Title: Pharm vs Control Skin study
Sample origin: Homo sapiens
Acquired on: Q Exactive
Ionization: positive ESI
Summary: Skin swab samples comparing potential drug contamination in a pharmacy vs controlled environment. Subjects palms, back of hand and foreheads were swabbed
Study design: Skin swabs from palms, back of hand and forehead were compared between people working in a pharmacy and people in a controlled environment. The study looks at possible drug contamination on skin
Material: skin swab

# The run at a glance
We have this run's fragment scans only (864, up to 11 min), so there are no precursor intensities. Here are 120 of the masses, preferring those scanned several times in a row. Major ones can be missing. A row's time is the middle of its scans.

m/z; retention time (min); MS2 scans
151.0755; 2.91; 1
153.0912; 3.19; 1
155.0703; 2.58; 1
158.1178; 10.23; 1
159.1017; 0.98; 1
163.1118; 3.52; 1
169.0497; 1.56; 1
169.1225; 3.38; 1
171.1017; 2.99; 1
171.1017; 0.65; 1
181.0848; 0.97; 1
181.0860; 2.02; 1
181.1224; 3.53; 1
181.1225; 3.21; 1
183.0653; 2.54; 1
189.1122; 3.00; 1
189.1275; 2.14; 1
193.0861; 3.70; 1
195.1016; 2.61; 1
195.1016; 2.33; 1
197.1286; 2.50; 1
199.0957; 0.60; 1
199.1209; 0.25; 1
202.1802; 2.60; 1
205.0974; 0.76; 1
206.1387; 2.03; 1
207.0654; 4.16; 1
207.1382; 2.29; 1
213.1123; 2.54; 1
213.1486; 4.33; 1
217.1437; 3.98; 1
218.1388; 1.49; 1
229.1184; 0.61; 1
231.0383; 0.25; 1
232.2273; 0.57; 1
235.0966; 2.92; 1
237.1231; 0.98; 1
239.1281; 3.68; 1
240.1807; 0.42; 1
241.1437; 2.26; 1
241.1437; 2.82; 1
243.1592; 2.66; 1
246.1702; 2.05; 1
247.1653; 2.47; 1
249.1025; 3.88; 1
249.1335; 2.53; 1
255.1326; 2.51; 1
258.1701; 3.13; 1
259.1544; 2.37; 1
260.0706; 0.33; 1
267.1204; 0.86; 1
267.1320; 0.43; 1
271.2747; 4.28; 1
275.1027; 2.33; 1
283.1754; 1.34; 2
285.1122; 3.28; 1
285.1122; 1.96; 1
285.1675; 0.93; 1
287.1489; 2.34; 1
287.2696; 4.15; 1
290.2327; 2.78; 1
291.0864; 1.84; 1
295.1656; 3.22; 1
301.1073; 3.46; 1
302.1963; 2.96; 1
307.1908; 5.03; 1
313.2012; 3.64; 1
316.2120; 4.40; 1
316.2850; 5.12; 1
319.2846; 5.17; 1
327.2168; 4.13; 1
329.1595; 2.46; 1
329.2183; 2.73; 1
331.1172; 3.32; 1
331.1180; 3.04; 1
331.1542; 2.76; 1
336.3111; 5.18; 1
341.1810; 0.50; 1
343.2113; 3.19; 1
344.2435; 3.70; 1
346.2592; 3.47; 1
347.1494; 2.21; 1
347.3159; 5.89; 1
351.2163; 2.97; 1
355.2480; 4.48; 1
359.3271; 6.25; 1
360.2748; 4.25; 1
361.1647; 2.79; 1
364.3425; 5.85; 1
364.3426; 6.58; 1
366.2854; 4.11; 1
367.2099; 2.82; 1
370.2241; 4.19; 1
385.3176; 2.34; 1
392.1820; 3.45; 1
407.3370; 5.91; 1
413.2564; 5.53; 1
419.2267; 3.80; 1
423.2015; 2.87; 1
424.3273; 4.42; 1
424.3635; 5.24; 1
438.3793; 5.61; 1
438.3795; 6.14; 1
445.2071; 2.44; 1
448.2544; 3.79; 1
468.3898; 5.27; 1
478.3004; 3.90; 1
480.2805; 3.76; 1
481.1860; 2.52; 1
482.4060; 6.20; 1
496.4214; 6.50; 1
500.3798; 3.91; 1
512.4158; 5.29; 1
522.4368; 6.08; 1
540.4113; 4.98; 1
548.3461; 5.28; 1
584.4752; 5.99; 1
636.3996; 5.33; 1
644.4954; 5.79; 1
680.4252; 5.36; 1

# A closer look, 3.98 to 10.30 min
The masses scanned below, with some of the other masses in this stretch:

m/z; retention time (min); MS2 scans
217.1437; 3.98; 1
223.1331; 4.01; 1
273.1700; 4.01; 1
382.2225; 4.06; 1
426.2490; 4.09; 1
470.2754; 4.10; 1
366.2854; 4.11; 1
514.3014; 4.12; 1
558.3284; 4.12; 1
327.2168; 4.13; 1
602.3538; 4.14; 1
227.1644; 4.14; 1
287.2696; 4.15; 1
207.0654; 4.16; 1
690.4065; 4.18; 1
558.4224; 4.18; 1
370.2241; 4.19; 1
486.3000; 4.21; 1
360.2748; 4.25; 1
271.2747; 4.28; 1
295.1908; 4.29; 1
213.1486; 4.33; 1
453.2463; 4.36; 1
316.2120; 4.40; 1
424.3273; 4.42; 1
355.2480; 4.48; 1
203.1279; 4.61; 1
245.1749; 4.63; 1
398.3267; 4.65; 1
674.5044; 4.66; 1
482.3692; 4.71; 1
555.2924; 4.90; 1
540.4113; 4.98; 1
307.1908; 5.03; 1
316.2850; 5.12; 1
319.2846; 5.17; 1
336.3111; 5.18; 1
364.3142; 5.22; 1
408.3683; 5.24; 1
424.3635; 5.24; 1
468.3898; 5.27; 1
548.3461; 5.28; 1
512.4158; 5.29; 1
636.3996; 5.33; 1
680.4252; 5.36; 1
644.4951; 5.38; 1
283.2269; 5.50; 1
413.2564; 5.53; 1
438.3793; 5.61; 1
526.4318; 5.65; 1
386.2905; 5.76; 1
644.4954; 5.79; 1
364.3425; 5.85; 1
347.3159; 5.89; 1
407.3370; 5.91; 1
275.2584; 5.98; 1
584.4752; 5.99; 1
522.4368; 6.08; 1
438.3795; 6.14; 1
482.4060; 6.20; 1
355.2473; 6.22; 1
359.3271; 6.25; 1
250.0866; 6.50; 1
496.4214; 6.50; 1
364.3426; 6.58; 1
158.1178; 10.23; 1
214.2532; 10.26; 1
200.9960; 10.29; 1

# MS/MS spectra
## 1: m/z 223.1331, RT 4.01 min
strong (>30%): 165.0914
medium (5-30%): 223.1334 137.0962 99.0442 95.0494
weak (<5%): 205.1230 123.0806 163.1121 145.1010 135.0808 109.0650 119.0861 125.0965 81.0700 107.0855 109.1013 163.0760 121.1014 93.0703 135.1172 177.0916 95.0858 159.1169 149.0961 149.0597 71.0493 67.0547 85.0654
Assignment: Composition C13H19O3+; not identified further.
Peak assignments: 95.0494 C6H7O+ | 99.0442 C5H7O2+ | 123.0806 C8H11O+ | 137.0962 C9H13O+ | 165.0914 C10H13O2+ | 205.1230 C13H17O2+

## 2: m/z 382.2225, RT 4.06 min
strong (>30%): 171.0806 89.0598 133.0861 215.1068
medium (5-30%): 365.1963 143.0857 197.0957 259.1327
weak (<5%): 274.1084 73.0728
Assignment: Likely formula C20H28O6 ([M+NH4]+, ion C20H32NO6+). Likely class: Naphthalenes.
Candidates for C20H28O6 [M+NH4]+, with the chance of each: OCCOCCOCCOCCOCCOc1cccc2ccccc12 (10%) | OCCOCCOCCOCCOCCOc1ccc2ccccc2c1 (8%) | not listed (82%)
Peak assignments: 89.0598 C4H9O2+ | 133.0861 C6H13O3+ | 143.0857 C11H11+ | 171.0806 C12H11O+ | 197.0957 C14H13O+ | 365.1963 C20H29O6+

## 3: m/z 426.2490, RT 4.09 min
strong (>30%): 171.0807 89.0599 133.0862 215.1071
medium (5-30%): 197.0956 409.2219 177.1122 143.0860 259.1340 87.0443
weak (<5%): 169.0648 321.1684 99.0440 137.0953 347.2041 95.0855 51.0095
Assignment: Likely formula C22H32O7 ([M+NH4]+, ion C22H36NO7+). Likely class: Naphthalenes.
Candidates for C22H32O7 [M+NH4]+, with the chance of each: OCCOCCOCCOCCOCCOCCOc1ccc2ccccc2c1 (19%) | not listed (81%)
Peak assignments: 87.0443 C4H7O2+ | 89.0599 C4H9O2+ | 133.0862 C6H13O3+ | 143.0860 C11H11+ | 169.0648 C12H9O+ | 171.0807 C12H11O+ | 177.1122 C8H17O4+ | 197.0956 C14H13O+ | 215.1071 C14H15O2+ | 409.2219 C22H33O7+

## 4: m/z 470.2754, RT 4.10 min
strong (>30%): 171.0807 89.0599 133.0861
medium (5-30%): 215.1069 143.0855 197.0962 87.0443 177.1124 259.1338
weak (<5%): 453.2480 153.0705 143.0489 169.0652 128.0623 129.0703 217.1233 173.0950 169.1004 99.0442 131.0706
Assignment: Likely formula C24H36O8 ([M+NH4]+, ion C24H40NO8+).
Candidates for C24H36O8 [M+NH4]+, with the chance of each: OCCOCCOCCOCCOCCOCCOCCOc1cccc2ccccc12 (in silico) (9%) | OCCOCCOCCOCCOCCOCCOCCOc1ccc2ccccc2c1 (in silico) (3%) | not listed (88%)
Peak assignments: 87.0443 C4H7O2+ | 89.0599 C4H9O2+ | 133.0861 C6H13O3+ | 143.0855 C11H11+ | 171.0807 C12H11O+ | 177.1124 C8H17O4+ | 197.0962 C14H13O+ | 215.1069 C14H15O2+ | 453.2480 C24H37O8+

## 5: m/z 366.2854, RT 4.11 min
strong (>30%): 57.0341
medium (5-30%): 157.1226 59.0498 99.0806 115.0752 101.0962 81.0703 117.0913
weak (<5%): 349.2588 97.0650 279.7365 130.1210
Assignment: Likely formula C18H36O6 ([M+NH4]+, ion C18H40NO6+).
Candidates for C18H36O6 [M+NH4]+, with the chance of each: C=CCOCC(C)OCC(C)OCC(C)OCC(C)OCC(C)O (38%) | C=CCOC(C)COC(C)COC(C)COC(C)COC(C)CO (17%) | CC1COC(C)COC(C)COC(C)COC(C)COC(C)CO1 (16%) | not listed (29%)
Peak assignments: 57.0341 C3H5O+ | 59.0498 C3H7O+ | 81.0703 C6H9+ | 99.0806 C6H11O+ | 101.0962 C6H13O+ | 115.0752 C6H11O2+ | 117.0913 C6H13O2+ | 157.1226 C9H17O2+ | 349.2588 C18H37O6+

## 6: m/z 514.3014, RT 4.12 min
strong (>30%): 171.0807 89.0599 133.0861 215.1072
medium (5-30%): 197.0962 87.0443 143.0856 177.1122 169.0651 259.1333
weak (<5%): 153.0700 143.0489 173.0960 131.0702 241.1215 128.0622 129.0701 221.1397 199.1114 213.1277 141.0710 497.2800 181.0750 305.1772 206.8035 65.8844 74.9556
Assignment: Likely formula C26H40O9 ([M+NH4]+, ion C26H44NO9+). Likely class: Naphthalenes.
Peak assignments: 87.0443 C4H7O2+ | 89.0599 C4H9O2+ | 133.0861 C6H13O3+ | 143.0856 C11H11+ | 169.0651 C12H9O+ | 171.0807 C12H11O+ | 177.1122 C8H17O4+ | 197.0962 C14H13O+ | 215.1072 C14H15O2+ | 259.1333 C16H19O3+

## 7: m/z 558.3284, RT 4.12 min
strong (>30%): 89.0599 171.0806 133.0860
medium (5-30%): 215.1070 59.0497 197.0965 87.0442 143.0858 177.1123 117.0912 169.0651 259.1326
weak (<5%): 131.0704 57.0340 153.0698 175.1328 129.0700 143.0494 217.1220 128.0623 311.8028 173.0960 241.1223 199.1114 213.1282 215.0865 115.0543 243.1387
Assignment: Likely formula C28H44O10 ([M+NH4]+, ion C28H48NO10+). Likely class: Naphthalenes.
Candidates for C28H44O10 [M+NH4]+, with the chance of each: OCCOCCOCCOCCOCCOCCOCCOCCOCCOc1cccc2ccccc12 (20%) | OCCOCCOCCOCCOCCOCCOCCOCCOCCOc1ccc2ccccc2c1 (12%) | not listed (68%)
Peak assignments: 59.0497 C3H7O+ | 87.0442 C4H7O2+ | 89.0599 C4H9O2+ | 117.0912 C6H13O2+ | 133.0860 C6H13O3+ | 143.0858 C11H11+ | 169.0651 C12H9O+ | 171.0806 C12H11O+ | 177.1123 C8H17O4+ | 197.0965 C14H13O+ | 215.1070 C14H15O2+ | 259.1326 C16H19O3+

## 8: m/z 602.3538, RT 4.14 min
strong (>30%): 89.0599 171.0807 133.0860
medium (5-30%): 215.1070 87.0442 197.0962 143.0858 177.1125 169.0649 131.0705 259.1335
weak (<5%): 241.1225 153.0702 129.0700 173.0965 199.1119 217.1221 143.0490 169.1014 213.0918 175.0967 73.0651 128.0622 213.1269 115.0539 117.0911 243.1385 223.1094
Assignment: Tentatively OCCOCCOCCOCCOCCOCCOCCOCCOCCOCCOc1cccc2ccccc12 or a related isomer (C30H48O11, [M+NH4]+). Likely class: Naphthalenes.
Candidates for C30H48O11 [M+NH4]+, with the chance of each: OCCOCCOCCOCCOCCOCCOCCOCCOCCOCCOc1cccc2ccccc12 (20%) | OCCOCCOCCOCCOCCOCCOCCOCCOCCOCCOc1ccc2ccccc2c1 (12%) | not listed (68%)
Peak assignments: 87.0442 C4H7O2+ | 89.0599 C4H9O2+ | 131.0705 C6H11O3+ | 133.0860 C6H13O3+ | 143.0858 C11H11+ | 169.0649 C12H9O+ | 171.0807 C12H11O+ | 177.1125 C8H17O4+ | 197.0962 C14H13O+ | 215.1070 C14H15O2+ | 241.1225 C16H17O2+ | 259.1335 C16H19O3+

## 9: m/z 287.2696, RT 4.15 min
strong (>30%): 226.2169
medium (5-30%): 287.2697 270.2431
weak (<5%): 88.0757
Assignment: Likely formula C16H34N2O2 ([M+H]+, ion C16H35N2O2+).
Candidates for C16H34N2O2 [M+H]+, with the chance of each: N-[2-(2-hydroxyethylamino)ethyl]dodecanamide, CCCCCCCCCCCC(=O)NCCNCCO (23%) | not listed (77%)
Peak assignments: 226.2169 C14H28NO+ | 270.2431 C16H32NO2+ | 287.2697 C16H35N2O2+ (precursor)

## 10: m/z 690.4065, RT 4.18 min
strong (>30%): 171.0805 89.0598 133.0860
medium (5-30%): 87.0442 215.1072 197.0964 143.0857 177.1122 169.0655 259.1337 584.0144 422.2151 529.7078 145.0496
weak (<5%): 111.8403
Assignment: Best ion formula, uncertain: C34H60NO13+.
Peak assignments: 87.0442 C4H7O2+ | 89.0598 C4H9O2+ | 133.0860 C6H13O3+ | 143.0857 C11H11+ | 145.0496 C6H9O4+ | 169.0655 C12H9O+ | 171.0805 C12H11O+ | 177.1122 C8H17O4+ | 197.0964 C14H13O+ | 215.1072 C14H15O2+ | 259.1337 C16H19O3+

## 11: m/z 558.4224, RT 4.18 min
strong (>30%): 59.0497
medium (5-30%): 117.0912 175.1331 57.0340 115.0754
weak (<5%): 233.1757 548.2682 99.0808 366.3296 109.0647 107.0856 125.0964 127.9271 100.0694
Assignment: PPG (9), CC(O)COC(C)COC(C)COC(C)COC(C)COC(C)COC(C)COC(C)COC(C)CO; C27H56O10, [M+NH4]+. No standard was run.
Candidates for C27H56O10 [M+NH4]+, with the chance of each: PPG (9), CC(O)COC(C)COC(C)COC(C)COC(C)COC(C)COC(C)COC(C)COC(C)CO (97%) | not listed (3%)
Peak assignments: 57.0340 C3H5O+ | 59.0497 C3H7O+ | 115.0754 C6H11O2+ | 117.0912 C6H13O2+ | 175.1331 C9H19O3+

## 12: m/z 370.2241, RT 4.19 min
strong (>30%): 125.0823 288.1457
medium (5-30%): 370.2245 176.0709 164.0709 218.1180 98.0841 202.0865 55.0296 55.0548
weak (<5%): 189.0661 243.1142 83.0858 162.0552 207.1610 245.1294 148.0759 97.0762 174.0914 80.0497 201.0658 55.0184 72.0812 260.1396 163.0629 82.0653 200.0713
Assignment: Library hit: Cilostazol; C20H27N5O2; [M+H]+; c1c(OCCCCc2nnnn2C2CCCCC2)ccc2c1CCC(=O)N2. (Organoheterocyclic compounds > Quinolines and derivatives).
Peak assignments: 55.0184 C3H3O+ | 55.0296 C2H3N2+ | 55.0548 C4H7+ | 80.0497 C5H6N+ | 82.0653 C5H8N+ | 83.0858 C6H11+ | 97.0762 C5H9N2+ | 125.0823 C5H9N4+ | 148.0759 C9H10NO+ | 162.0552 C9H8NO2+ | 164.0709 C9H10NO2+ | 174.0914 C11H12NO+ | 176.0709 C10H10NO2+ | 189.0661 C10H9N2O2+ | 200.0713 C12H10NO2+ | 201.0658 C11H9N2O2+ | 202.0865 C12H12NO2+ | 207.1610 C11H19N4+ | 218.1180 C13H16NO2+ | 245.1294 C14H17N2O2+ | 260.1396 C14H18N3O2+ | 288.1457 C14H18N5O2+ | 370.2245 C20H28N5O2+ (precursor)

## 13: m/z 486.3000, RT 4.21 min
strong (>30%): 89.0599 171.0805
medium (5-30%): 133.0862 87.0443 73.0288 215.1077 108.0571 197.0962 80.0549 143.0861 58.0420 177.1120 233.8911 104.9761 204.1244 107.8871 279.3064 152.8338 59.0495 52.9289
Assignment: Candidate ion formulas, none certain: C24H44N3O5S+, score 0.23. By mass alone: 143.0861 C11H11+, 133.0862 C6H13O3+, 89.0599 C4H9O2+, 87.0443 C4H7O2+, 73.0288 C3H5O2+, 59.0495 C3H7O+. Possible markers: 133.0862 (polyethylene glycol unit), 89.0599 (polyethylene glycol unit).

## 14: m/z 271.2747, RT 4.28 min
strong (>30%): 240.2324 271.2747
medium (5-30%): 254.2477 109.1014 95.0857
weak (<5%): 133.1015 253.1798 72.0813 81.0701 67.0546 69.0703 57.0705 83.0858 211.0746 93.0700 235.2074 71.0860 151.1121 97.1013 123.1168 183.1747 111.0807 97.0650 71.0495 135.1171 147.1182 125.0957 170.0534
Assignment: Likely formula C16H34N2O ([M+H]+, ion C16H35N2O+).
Candidates for C16H34N2O [M+H]+, with the chance of each: N-[3-(methylamino)propyl]dodecanamide, CCCCCCCCCCCC(=O)NCCCNC (49%) | not listed (51%)
Peak assignments: 72.0813 C4H10N+ | 81.0701 C6H9+ | 95.0857 C7H11+ | 109.1014 C8H13+ | 133.1015 C10H13+ | 240.2324 C15H30NO+ | 254.2477 C16H32NO+ | 271.2747 C16H35N2O+ (precursor)

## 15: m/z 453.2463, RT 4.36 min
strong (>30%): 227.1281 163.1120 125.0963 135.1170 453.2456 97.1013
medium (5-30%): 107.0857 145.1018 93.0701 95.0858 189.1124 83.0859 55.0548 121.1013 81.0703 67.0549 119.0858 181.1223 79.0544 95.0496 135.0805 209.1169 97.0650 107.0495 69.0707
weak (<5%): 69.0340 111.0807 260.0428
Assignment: Composition C22H38NaO8+; not identified further. This ion alone may not settle the call.
Peak assignments: 55.0548 C4H7+ | 67.0549 C5H7+ | 69.0340 C4H5O+ | 69.0707 C5H9+ | 79.0544 C6H7+ | 81.0703 C6H9+ | 83.0859 C6H11+ | 93.0701 C7H9+ | 95.0496 C6H7O+ | 95.0858 C7H11+ | 97.0650 C6H9O+ | 97.1013 C7H13+ | 107.0495 C7H7O+ | 107.0857 C8H11+ | 111.0807 C7H11O+ | 119.0858 C9H11+ | 121.1013 C9H13+ | 125.0963 C8H13O+ | 135.0805 C9H11O+ | 135.1170 C10H15+ | 145.1018 C11H13+ | 163.1120 C11H15O+ | 181.1223 C11H17O2+ | 189.1124 C9H17O4+ | 209.1169 C12H17O3+ | 227.1281 C12H19O4+ | 453.2456 C22H38NaO8+ (precursor)

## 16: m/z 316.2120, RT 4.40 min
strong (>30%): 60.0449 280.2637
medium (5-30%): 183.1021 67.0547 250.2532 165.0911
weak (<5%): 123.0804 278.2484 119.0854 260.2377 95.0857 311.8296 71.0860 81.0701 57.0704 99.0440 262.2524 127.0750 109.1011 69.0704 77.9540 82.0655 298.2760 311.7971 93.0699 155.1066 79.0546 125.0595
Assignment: Composition C16H30NO5+; not identified further.
Peak assignments: 60.0449 C2H6NO+ | 67.0547 C5H7+ | 123.0804 C8H11O+ | 165.0911 C10H13O2+ | 183.1021 C10H15O3+

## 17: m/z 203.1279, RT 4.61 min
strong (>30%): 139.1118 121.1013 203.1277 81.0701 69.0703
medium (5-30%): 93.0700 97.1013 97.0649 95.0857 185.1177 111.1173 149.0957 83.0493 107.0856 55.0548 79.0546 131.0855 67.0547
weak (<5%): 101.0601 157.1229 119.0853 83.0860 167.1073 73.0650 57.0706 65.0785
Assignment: [M+H]+ of Sebacic acid (C10H18O4); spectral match. O=C(O)CCCCCCCCC(=O)O Isomers are not excluded. Class: Lipids and lipid-like molecules / Fatty Acyls.
Peak assignments: 55.0548 C4H7+ | 67.0547 C5H7+ | 69.0703 C5H9+ | 79.0546 C6H7+ | 81.0701 C6H9+ | 83.0493 C5H7O+ | 93.0700 C7H9+ | 95.0857 C7H11+ | 97.0649 C6H9O+ | 97.1013 C7H13+ | 107.0856 C8H11+ | 111.1173 C8H15+ | 121.1013 C9H13+ | 131.0855 C10H11+ | 139.1118 C9H15O+ | 149.0957 C10H13O+ | 203.1277 C10H19O4+ (precursor)

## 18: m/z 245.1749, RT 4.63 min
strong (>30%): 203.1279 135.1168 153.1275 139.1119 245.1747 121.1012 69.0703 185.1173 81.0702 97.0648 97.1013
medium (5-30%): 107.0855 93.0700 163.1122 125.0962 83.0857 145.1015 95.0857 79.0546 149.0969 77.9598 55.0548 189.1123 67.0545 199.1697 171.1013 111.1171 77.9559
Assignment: Likely formula C13H24O4 ([M+H]+, ion C13H25O4+).
Peak assignments: 55.0548 C4H7+ | 67.0545 C5H7+ | 69.0703 C5H9+ | 79.0546 C6H7+ | 81.0702 C6H9+ | 83.0857 C6H11+ | 93.0700 C7H9+ | 95.0857 C7H11+ | 97.0648 C6H9O+ | 97.1013 C7H13+ | 107.0855 C8H11+ | 111.1171 C8H15+ | 121.1012 C9H13+ | 125.0962 C8H13O+ | 135.1168 C10H15+ | 139.1119 C9H15O+ | 145.1015 C11H13+ | 149.0969 C10H13O+ | 153.1275 C10H17O+ | 163.1122 C11H15O+ | 171.1013 C9H15O3+ | 185.1173 C10H17O3+ | 189.1123 C9H17O4+ | 199.1697 C12H23O2+ | 203.1279 C10H19O4+ | 245.1747 C13H25O4+ (precursor)

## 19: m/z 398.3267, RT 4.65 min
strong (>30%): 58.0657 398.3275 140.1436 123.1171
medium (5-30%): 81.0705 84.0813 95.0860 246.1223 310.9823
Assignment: Composition C23H44NO4+; not identified further. Likely class: Fatty Acyls.
Peak assignments: 58.0657 C3H8N+ | 81.0705 C6H9+ | 84.0813 C5H10N+ | 95.0860 C7H11+ | 123.1171 C9H15+ | 140.1436 C9H18N+ | 398.3275 C23H44NO4+ (precursor)

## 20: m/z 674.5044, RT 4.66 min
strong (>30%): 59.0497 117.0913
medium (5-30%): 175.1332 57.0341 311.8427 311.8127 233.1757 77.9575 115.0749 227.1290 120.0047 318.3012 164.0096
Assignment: PPG (11), CC(O)COC(C)COC(C)COC(C)COC(C)COC(C)COC(C)COC(C)COC(C)COC(C)COC(C)CO; C33H68O12, [M+NH4]+. No standard was run. Likely class: Organooxygen compounds.
Candidates for C33H68O12 [M+NH4]+, with the chance of each: PPG (11), CC(O)COC(C)COC(C)COC(C)COC(C)COC(C)COC(C)COC(C)COC(C)COC(C)COC(C)CO (91%) | not listed (9%)
Peak assignments: 57.0341 C3H5O+ | 59.0497 C3H7O+ | 115.0749 C6H11O2+ | 117.0913 C6H13O2+ | 175.1332 C9H19O3+ | 227.1290 C12H19O4+ | 233.1757 C12H25O4+ | 318.3012 C18H40NO3+

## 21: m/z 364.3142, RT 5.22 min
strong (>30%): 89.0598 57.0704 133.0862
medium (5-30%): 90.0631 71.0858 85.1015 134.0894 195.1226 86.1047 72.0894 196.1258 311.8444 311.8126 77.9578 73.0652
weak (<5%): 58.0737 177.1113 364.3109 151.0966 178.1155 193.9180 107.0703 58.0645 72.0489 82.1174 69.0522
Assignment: Tentatively 3,6,9,12-Tetraoxatetracosan-1-ol, CCCCCCCCCCCCOCCOCCOCCOCCO or a related isomer (C20H42O5, [M+H]+). The selected precursor is its M+1 isotope peak.

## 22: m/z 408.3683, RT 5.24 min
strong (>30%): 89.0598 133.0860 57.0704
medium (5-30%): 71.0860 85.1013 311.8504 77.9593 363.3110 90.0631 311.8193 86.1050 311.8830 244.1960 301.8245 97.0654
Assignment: Tentatively 2-[2-[2-(2-tetradecoxyethoxy)ethoxy]ethoxy]ethanol, CCCCCCCCCCCCCCOCCOCCOCCOCCO or a related isomer (C22H46O5, [M+NH4]+). Likely class: Organooxygen compounds.
Peak assignments: 57.0704 C4H9+ | 71.0860 C5H11+ | 85.1013 C6H13+ | 97.0654 C6H9O+ | 363.3110 C20H43O5+

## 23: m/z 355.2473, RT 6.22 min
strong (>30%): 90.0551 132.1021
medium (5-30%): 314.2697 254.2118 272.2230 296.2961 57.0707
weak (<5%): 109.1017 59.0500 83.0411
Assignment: By mass alone: 132.1021 C6H14NO2+, 90.0551 C3H8NO2+.

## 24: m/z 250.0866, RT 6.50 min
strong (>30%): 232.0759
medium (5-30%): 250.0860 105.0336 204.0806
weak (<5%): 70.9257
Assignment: [M+H]+ of C16H11NO2; best candidate, uncertain: 2-Cyano-3,3-diphenylacrylic acid, N#CC(C(=O)O)=C(c1ccccc1)c1ccccc1.
Candidates for C16H11NO2 [M+H]+, with the chance of each: 2-Cyano-3,3-diphenylacrylic acid, N#CC(C(=O)O)=C(c1ccccc1)c1ccccc1 (68%) | not listed (32%)
Peak assignments: 105.0336 C7H5O+ | 204.0806 C15H10N+ | 232.0759 C16H10NO+ | 250.0860 C16H12NO2+ (precursor)

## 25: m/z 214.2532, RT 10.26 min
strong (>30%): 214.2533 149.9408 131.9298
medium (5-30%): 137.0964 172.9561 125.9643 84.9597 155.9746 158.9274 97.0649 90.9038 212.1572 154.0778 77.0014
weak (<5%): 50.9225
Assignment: Best ion formula, uncertain: C14H32N+. Much of the strong signal is not assigned to this ion.

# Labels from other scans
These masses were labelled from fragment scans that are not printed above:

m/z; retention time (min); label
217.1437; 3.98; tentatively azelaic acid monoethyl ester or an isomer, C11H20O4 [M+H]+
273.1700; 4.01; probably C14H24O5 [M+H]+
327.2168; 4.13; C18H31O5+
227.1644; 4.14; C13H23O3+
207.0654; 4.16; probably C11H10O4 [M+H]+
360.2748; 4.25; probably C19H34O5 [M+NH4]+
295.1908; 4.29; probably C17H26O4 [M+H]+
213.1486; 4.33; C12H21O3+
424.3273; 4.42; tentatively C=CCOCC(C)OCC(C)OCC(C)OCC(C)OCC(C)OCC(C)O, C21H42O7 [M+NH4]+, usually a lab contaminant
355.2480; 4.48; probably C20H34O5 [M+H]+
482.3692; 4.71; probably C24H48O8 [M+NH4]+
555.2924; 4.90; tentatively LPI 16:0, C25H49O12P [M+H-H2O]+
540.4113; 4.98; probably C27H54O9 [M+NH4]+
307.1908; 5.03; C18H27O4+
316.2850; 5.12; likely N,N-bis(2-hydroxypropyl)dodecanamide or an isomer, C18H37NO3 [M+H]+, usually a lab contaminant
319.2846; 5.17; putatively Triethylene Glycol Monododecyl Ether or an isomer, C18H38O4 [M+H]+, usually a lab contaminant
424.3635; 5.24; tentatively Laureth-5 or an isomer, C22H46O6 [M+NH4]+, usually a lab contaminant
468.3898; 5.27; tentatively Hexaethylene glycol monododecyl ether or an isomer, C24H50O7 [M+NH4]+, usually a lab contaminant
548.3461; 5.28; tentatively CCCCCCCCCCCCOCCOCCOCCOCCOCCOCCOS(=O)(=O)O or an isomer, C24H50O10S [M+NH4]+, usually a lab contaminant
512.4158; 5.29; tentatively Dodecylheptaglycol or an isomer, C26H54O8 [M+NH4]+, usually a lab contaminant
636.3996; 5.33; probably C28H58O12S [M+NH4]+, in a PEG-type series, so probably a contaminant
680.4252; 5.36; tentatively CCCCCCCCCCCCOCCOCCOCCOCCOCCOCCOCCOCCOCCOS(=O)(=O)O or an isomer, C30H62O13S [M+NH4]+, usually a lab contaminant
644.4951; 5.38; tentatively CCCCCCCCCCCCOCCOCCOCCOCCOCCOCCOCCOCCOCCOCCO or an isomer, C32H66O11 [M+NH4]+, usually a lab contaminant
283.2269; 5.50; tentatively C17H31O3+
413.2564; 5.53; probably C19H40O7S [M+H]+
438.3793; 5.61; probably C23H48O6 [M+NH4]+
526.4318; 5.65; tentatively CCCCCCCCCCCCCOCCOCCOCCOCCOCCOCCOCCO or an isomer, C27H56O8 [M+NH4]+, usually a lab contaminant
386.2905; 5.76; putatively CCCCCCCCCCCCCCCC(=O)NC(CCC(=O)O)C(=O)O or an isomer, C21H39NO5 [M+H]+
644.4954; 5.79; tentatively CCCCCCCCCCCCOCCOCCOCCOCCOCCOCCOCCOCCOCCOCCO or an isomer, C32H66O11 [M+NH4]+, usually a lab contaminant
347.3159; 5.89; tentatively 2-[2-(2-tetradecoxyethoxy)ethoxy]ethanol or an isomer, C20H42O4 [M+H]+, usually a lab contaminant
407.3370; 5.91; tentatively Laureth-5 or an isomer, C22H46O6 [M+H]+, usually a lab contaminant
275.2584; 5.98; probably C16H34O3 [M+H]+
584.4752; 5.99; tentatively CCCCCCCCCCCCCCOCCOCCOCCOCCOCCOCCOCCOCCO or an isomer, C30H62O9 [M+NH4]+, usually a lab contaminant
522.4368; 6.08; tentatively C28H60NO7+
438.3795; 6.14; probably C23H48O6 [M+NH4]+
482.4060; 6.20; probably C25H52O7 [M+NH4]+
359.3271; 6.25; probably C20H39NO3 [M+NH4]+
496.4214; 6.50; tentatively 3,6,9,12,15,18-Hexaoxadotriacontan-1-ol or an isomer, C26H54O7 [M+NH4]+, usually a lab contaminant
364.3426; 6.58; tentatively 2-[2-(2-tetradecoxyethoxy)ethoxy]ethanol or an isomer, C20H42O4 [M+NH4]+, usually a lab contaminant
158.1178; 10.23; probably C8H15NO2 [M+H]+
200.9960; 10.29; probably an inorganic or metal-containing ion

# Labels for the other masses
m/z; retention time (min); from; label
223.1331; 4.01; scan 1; C13H19O3+
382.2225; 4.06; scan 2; probably C20H28O6 [M+NH4]+, in a PEG-type series, so probably a contaminant
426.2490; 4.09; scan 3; probably C22H32O7 [M+NH4]+, in a PEG-type series, so probably a contaminant
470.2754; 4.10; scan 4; probably C24H36O8 [M+NH4]+, in a PEG-type series, so probably a contaminant
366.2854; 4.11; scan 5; probably C18H36O6 [M+NH4]+
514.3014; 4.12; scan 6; probably C26H40O9 [M+NH4]+, in a PEG-type series, so probably a contaminant
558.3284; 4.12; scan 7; probably C28H44O10 [M+NH4]+, in a PEG-type series, so probably a contaminant
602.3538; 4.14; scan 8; tentatively OCCOCCOCCOCCOCCOCCOCCOCCOCCOCCOc1cccc2ccccc12 or an isomer, C30H48O11 [M+NH4]+, usually a lab contaminant
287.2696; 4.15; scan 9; probably C16H34N2O2 [M+H]+
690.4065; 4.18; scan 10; tentatively C34H60NO13+
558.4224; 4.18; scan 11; PPG (9), C27H56O10 [M+NH4]+, usually a lab contaminant
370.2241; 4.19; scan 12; putatively Cilostazol, C20H27N5O2 [M+H]+
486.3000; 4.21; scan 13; unknown
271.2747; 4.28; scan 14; probably C16H34N2O [M+H]+
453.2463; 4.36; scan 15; probably C22H38NaO8+
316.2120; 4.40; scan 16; C16H30NO5+
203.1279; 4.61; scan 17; putatively Sebacic acid, C10H18O4 [M+H]+
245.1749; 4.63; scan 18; probably C13H24O4 [M+H]+
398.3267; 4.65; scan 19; C23H44NO4+
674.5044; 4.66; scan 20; PPG (11), C33H68O12 [M+NH4]+, usually a lab contaminant
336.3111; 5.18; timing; probably [M+NH4]+ of the molecule that gives 319.2846 (putatively Triethylene Glycol Monododecyl Ether or an isomer), usually a lab contaminant
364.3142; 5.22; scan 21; perhaps an isotope peak of C20H43O5+
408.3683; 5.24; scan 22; tentatively 2-[2-[2-(2-tetradecoxyethoxy)ethoxy]ethoxy]ethanol or an isomer, C22H46O5 [M+NH4]+, usually a lab contaminant
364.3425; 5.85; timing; probably [M+NH4]+ of the molecule that gives 347.3159 (tentatively 2-[2-(2-tetradecoxyethoxy)ethoxy]ethanol or an isomer), usually a lab contaminant
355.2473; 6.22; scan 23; unknown
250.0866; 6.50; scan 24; tentatively 2-Cyano-3,3-diphenylacrylic acid, C16H11NO2 [M+H]+
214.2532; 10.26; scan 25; tentatively C14H32N+ (the spectrum may be mixed)

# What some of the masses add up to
- At 5.17 min, 2 masses probably come from one molecule, putatively Triethylene Glycol Monododecyl Ether or an isomer (C18H38O4), usually a lab contaminant: 319.2846 [M+H]+ and 336.3111 [M+NH4]+.
- At 5.89 min, 2 masses probably come from one molecule, tentatively 2-[2-(2-tetradecoxyethoxy)ethoxy]ethanol or an isomer (C20H42O4), usually a lab contaminant: 347.3159 [M+H]+ and 364.3425 [M+NH4]+.